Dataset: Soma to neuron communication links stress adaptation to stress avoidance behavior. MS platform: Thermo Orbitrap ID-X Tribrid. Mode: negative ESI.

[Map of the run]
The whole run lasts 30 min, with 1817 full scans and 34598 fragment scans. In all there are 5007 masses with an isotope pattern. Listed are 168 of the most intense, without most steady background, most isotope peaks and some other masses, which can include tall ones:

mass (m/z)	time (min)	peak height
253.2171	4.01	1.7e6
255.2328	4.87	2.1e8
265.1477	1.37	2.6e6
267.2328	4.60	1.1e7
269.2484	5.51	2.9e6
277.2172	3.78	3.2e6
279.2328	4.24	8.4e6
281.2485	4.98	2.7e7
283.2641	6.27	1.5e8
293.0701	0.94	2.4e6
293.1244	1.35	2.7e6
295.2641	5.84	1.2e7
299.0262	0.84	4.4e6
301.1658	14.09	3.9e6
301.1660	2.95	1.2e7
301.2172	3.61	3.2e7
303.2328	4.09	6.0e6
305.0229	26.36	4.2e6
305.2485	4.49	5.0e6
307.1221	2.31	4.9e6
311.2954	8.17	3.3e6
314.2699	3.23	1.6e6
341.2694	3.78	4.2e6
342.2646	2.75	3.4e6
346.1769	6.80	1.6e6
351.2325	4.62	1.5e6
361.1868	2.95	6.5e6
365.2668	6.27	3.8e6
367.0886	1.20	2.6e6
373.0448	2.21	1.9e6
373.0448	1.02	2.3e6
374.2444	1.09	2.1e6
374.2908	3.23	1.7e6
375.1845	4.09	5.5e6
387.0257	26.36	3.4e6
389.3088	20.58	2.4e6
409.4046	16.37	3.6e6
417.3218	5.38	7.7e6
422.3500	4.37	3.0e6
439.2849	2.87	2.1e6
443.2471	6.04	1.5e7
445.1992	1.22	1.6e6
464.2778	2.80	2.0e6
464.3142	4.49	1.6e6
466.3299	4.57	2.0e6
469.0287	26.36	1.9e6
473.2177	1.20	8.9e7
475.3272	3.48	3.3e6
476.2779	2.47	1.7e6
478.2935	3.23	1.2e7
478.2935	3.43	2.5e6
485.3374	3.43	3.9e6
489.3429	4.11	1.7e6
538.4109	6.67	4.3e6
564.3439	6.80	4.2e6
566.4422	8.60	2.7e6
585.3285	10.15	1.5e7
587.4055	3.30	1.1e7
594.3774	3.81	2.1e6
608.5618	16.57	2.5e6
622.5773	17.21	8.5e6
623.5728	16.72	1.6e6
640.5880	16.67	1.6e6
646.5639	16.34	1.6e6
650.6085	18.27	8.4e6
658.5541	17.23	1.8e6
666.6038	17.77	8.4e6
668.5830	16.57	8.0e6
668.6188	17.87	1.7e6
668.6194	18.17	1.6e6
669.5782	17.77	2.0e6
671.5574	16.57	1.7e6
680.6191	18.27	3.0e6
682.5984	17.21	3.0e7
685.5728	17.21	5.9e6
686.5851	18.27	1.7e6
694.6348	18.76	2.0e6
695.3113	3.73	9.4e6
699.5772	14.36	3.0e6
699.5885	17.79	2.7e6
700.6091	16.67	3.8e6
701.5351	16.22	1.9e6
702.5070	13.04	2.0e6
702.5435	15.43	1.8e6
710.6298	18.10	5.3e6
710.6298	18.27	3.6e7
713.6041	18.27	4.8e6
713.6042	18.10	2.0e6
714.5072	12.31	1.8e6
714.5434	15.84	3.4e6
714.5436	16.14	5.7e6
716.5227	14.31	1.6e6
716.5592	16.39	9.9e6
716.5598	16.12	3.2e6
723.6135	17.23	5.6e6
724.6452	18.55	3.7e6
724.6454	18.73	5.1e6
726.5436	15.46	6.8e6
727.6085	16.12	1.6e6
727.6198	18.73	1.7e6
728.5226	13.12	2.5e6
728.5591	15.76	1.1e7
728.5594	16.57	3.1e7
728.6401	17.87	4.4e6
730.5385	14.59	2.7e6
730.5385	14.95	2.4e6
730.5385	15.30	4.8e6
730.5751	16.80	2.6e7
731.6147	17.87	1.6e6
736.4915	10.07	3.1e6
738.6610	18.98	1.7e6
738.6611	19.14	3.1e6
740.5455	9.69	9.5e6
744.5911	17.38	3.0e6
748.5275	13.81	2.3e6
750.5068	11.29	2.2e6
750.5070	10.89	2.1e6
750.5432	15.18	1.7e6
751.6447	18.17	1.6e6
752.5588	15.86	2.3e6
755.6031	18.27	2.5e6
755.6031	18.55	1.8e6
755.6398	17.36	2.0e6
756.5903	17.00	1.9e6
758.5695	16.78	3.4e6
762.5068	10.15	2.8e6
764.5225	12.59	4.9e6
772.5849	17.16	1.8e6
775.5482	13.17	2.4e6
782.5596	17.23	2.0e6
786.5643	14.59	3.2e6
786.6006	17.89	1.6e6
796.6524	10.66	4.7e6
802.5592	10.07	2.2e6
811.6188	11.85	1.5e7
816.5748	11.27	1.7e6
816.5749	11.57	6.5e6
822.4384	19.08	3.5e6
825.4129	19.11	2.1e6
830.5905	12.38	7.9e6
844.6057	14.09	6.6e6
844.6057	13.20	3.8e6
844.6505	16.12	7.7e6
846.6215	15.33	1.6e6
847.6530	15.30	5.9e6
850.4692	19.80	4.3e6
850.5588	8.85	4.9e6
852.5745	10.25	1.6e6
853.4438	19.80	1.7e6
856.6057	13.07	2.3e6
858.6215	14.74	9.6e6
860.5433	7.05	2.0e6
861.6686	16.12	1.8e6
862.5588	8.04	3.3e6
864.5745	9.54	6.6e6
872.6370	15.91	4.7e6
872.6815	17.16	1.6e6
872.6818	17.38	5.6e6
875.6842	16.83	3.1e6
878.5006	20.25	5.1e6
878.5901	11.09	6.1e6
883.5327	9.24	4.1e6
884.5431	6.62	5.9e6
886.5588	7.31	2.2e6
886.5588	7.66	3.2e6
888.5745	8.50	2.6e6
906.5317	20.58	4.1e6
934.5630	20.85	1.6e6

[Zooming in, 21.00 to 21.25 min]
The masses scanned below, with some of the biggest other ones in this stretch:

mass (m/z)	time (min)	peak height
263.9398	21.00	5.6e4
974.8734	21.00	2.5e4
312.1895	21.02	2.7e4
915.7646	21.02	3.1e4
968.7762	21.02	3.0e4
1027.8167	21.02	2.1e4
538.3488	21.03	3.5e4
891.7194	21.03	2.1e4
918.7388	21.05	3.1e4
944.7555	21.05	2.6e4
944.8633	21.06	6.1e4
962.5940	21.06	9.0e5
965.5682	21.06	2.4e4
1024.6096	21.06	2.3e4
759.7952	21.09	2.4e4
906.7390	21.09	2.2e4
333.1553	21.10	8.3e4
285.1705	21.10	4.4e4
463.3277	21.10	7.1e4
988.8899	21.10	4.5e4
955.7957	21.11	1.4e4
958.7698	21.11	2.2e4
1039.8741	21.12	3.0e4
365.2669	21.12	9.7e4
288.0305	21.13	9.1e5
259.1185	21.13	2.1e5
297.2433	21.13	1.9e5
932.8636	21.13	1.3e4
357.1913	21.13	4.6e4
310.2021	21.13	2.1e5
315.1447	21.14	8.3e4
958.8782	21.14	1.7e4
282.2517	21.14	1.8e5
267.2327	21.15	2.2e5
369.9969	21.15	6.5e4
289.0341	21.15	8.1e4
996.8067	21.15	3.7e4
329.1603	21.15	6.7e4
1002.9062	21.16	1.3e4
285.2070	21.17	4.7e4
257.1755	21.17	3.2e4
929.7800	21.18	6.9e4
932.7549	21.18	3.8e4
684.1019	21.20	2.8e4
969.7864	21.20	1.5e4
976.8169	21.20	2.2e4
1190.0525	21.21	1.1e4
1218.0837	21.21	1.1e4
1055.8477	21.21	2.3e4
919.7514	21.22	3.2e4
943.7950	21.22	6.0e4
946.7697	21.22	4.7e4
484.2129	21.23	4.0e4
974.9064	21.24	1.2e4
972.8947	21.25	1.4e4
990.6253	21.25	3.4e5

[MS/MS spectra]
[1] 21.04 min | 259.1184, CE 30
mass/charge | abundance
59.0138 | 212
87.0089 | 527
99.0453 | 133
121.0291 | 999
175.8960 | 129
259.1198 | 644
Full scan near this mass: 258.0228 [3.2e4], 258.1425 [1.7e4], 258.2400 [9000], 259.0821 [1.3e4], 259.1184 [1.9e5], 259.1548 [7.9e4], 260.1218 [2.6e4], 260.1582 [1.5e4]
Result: The ion is C12H19O6-.
Peak formulas, by exact mass: 259.1198 = C12H19O6- precursor | 121.0291 = C7H5O2- | 99.0453 = C5H7O2- | 87.0089 = C3H3O3- | 59.0138 = C2H3O2-

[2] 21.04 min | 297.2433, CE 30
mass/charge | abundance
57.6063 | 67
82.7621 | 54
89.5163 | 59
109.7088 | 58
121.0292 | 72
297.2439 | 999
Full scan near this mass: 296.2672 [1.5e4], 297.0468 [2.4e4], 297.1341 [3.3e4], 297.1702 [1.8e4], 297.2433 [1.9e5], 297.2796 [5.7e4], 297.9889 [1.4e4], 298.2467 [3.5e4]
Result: The ion is C18H33O3-. This scan alone may not settle the call. The spectrum may be mixed.

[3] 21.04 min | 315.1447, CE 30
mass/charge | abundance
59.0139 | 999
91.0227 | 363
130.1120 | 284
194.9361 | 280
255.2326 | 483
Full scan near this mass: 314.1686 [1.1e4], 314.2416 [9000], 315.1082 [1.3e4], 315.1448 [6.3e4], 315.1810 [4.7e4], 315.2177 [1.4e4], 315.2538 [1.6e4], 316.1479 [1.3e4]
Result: Tentative composition C15H23O7-. This scan alone may not settle the call. The spectrum may be mixed.

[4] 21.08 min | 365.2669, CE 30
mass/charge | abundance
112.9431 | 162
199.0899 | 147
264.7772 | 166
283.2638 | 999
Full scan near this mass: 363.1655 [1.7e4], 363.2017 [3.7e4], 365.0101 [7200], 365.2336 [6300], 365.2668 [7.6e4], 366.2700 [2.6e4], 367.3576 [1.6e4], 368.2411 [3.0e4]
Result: Tentative composition C20H38NaO4-. This ion alone may not settle the call.
Peak formulas, by exact mass: 283.2638 = C18H35O2- (loss of C2H3NaO2)

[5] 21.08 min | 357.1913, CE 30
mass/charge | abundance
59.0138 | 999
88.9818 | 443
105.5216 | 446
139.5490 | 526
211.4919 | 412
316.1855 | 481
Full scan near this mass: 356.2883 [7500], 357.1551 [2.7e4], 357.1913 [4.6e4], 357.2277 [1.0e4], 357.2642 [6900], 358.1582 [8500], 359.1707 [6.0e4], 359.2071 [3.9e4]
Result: Tentative composition C18H29O7-. Some main peaks are unassigned, so the spectrum may be mixed.

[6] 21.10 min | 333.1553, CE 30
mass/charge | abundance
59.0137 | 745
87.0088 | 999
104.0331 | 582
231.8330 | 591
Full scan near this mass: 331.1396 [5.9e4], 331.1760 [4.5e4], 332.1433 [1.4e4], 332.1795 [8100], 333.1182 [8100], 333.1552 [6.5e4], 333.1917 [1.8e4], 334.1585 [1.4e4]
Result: Tentative composition C15H25O8-. This scan alone may not settle the call.
Peak formulas, by exact mass: 87.0088 = C3H3O3- | 59.0137 = C2H3O2-

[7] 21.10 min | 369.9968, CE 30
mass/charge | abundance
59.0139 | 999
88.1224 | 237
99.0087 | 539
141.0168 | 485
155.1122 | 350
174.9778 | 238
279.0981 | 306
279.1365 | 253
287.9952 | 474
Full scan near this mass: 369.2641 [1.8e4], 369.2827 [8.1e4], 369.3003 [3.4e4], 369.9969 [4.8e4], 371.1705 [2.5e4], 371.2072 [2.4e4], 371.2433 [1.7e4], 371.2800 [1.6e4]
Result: Tentative composition C13H6F6NO3S-. This scan alone may not settle the call. The spectrum may be mixed.
Peak formulas, by exact mass: 287.9952 = C11H5F3NO3S- (loss of C2HF3) | 141.0168 = C4H4F3O2- | 59.0139 = C2H3O2-
Chance of each structure for C13H7F6NO3S [M-H]-: Batabulin, COc1ccc(NS(=O)(=O)c2c(F)c(F)c(F)c(F)c2F)cc1F (26%) | something else (74%)

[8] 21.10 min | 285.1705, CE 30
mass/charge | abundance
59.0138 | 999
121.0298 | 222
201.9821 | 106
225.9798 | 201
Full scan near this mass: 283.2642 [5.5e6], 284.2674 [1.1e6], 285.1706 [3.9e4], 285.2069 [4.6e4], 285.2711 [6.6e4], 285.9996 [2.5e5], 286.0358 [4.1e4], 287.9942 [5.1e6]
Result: Tentative composition C15H25O5-. The spectrum may be mixed.
Peak formulas, by exact mass: 121.0298 = C7H5O2- | 59.0138 = C2H3O2-

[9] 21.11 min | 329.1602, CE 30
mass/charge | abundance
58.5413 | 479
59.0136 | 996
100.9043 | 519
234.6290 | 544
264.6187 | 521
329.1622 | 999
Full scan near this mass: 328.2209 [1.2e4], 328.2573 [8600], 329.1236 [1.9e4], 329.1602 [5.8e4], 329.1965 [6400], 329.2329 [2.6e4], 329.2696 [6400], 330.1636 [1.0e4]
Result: The ion is C16H25O7-. This scan alone may not settle the call. Some main peaks are unassigned, so the spectrum may be mixed.

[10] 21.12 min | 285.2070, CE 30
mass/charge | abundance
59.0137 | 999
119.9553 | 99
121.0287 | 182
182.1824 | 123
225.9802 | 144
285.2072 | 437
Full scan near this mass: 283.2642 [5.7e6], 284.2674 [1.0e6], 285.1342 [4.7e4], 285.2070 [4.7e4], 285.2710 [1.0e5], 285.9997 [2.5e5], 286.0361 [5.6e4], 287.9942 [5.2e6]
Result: The ion is C16H29O4-.
Peak formulas, by exact mass: 285.2072 = C16H29O4- precursor | 121.0287 = C7H5O2- | 59.0137 = C2H3O2-

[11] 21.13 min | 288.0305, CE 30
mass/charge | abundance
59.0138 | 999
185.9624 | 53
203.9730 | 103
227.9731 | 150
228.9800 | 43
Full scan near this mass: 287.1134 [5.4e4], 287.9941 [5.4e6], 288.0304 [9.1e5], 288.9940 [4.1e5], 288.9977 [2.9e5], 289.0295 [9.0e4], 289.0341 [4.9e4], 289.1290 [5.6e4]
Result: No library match. Formula candidates: C7H15NO7PS- 0.08. The spectrum may be mixed.

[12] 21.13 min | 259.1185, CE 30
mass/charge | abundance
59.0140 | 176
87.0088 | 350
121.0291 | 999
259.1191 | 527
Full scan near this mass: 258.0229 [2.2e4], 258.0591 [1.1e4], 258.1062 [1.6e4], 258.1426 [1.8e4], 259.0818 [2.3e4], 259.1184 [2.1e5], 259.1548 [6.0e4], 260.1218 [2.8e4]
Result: The ion is C12H19O6-.
Peak formulas, by exact mass: 259.1191 = C12H19O6- precursor | 121.0291 = C7H5O2- | 87.0088 = C3H3O3- | 59.0140 = C2H3O2-

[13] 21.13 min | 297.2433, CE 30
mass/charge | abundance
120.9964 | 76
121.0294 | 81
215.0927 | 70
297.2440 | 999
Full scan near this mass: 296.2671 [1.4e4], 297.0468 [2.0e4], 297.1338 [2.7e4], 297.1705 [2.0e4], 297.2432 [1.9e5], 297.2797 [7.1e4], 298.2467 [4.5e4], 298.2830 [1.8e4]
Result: Tentative composition C18H33O3-. This scan alone may not settle the call.

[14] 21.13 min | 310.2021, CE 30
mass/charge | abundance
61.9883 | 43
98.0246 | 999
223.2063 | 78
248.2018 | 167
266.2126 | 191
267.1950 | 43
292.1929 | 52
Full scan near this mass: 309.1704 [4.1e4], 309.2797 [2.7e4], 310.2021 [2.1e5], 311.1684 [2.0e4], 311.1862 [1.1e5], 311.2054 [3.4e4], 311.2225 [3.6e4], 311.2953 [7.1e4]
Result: Ion C17H28NO4-, likely [M-H]- of C17H29NO4; structure open.
Peak formulas, by exact mass: 266.2126 = C16H28NO2- (loss of CO2) | 248.2018 = C16H26NO- (loss of CH2O3) | 223.2063 = C15H27O- (loss of C2HNO3) | 98.0246 = C4H4NO2-

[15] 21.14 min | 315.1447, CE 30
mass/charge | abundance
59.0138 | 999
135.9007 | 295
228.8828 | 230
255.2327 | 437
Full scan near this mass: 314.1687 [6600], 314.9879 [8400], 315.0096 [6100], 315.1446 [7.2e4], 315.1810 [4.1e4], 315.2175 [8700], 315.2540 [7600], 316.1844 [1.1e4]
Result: Tentative composition C15H23O7-. This ion alone may not settle the call.
Peak formulas, by exact mass: 59.0138 = C2H3O2-

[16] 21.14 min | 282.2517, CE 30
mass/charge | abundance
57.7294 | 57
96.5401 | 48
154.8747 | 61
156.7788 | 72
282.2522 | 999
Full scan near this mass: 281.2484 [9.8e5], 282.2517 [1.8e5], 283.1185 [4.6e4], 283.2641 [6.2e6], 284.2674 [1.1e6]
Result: Tentative composition C18H33O2-. The selected precursor is its M+1 isotope peak.

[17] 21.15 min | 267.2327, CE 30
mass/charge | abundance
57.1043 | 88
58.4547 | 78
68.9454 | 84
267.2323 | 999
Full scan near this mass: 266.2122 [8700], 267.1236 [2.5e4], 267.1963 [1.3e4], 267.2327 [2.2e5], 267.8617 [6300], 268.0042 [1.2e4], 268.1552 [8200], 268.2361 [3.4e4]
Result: Tentative composition C17H31O2-. This scan alone may not settle the call.

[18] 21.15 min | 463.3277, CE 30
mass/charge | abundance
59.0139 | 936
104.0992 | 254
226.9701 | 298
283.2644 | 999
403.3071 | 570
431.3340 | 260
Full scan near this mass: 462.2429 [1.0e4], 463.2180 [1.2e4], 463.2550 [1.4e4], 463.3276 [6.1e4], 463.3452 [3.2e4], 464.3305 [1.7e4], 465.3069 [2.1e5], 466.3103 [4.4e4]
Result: Tentative composition C24H47O8-. This scan alone may not settle the call.
Peak formulas, by exact mass: 403.3071 = C22H43O6- (loss of C2H4O2) | 283.2644 = C18H35O2- | 59.0139 = C2H3O2-

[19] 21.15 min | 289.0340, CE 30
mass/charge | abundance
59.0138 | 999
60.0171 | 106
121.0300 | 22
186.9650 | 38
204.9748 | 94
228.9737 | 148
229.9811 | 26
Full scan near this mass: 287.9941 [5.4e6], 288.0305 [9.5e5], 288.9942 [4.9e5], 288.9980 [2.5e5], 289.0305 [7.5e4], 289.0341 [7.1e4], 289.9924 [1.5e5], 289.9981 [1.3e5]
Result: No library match. Formula candidates: C9H10ClN4O5- 0.14. The spectrum may be mixed.

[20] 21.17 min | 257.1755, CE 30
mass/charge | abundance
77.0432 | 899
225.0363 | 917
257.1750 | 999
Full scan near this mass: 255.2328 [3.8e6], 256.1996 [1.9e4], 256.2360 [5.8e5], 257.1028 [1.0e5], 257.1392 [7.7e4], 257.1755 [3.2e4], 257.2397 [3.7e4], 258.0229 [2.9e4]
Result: Tentative composition C14H25O4-. This ion alone may not settle the call. The spectrum may be mixed.

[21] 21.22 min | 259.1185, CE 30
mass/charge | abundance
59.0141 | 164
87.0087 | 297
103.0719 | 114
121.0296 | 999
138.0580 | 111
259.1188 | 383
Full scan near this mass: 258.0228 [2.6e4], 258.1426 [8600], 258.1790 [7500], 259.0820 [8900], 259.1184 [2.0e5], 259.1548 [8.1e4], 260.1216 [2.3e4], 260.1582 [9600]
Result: The ion is C12H19O6-.
Peak formulas, by exact mass: 259.1188 = C12H19O6- precursor | 121.0296 = C7H5O2- | 87.0087 = C3H3O3- | 59.0141 = C2H3O2-

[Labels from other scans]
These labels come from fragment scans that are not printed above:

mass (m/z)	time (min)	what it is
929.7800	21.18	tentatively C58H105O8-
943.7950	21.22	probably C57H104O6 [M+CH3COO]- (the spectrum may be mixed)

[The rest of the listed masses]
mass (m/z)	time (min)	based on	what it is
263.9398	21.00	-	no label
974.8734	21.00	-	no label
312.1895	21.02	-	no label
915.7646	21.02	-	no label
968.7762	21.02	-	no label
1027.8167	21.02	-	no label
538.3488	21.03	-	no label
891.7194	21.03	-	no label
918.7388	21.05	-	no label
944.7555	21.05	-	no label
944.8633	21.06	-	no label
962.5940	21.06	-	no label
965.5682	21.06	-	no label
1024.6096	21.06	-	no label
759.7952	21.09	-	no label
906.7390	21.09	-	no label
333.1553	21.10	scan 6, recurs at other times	tentatively C15H25O8- (perhaps background, or a peak's tail)
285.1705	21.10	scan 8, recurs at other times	tentatively C15H25O5- (the spectrum may be mixed) (perhaps background, or a peak's tail)
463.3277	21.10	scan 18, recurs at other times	tentatively C24H47O8- (perhaps background, or a peak's tail)
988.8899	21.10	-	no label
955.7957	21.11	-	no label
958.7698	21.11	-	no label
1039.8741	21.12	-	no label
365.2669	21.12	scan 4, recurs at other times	tentatively C20H38NaO4- (perhaps background, or a peak's tail)
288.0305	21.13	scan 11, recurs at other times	no label (perhaps background, or a peak's tail)
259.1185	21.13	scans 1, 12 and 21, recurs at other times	C12H19O6- (perhaps background, or a peak's tail)
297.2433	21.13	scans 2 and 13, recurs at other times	probably C18H33O3- (the spectrum may be mixed) (perhaps background, or a peak's tail)
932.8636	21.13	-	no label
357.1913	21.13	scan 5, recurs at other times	tentatively C18H29O7- (the spectrum may be mixed) (perhaps background, or a peak's tail)
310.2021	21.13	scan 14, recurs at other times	probably C17H29NO4 [M-H]- (perhaps background, or a peak's tail)
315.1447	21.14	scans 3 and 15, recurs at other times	tentatively C15H23O7- (the spectrum may be mixed) (perhaps background, or a peak's tail)
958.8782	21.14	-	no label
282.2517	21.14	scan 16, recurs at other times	perhaps an isotope peak of C18H33O2- (perhaps background, or a peak's tail)
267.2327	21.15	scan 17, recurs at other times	tentatively C17H31O2- (perhaps background, or a peak's tail)
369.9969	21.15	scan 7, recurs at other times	tentatively C13H6F6NO3S- (the spectrum may be mixed) (perhaps background, or a peak's tail)
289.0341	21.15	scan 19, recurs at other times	no label (perhaps background, or a peak's tail)
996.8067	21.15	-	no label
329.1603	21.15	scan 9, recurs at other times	probably C16H25O7- (the spectrum may be mixed) (perhaps background, or a peak's tail)
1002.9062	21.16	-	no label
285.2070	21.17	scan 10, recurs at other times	C16H29O4- (perhaps background, or a peak's tail)
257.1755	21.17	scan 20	tentatively C14H25O4- (the spectrum may be mixed)
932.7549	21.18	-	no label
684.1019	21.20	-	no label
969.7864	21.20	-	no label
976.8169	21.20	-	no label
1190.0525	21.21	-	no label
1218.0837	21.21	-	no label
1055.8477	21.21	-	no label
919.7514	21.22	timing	probably [M+Cl]- of the molecule that gives 943.7950 (C57H104O6)
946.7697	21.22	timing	probably [M+NO3]- of the molecule that gives 943.7950 (C57H104O6)
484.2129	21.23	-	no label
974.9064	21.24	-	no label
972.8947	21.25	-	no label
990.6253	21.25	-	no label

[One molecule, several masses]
- At 21.22 min, 3 masses probably come from one molecule, C57H104O6: 943.7950 [M+CH3COO]-, 919.7514 [M+Cl]- and 946.7697 [M+NO3]-.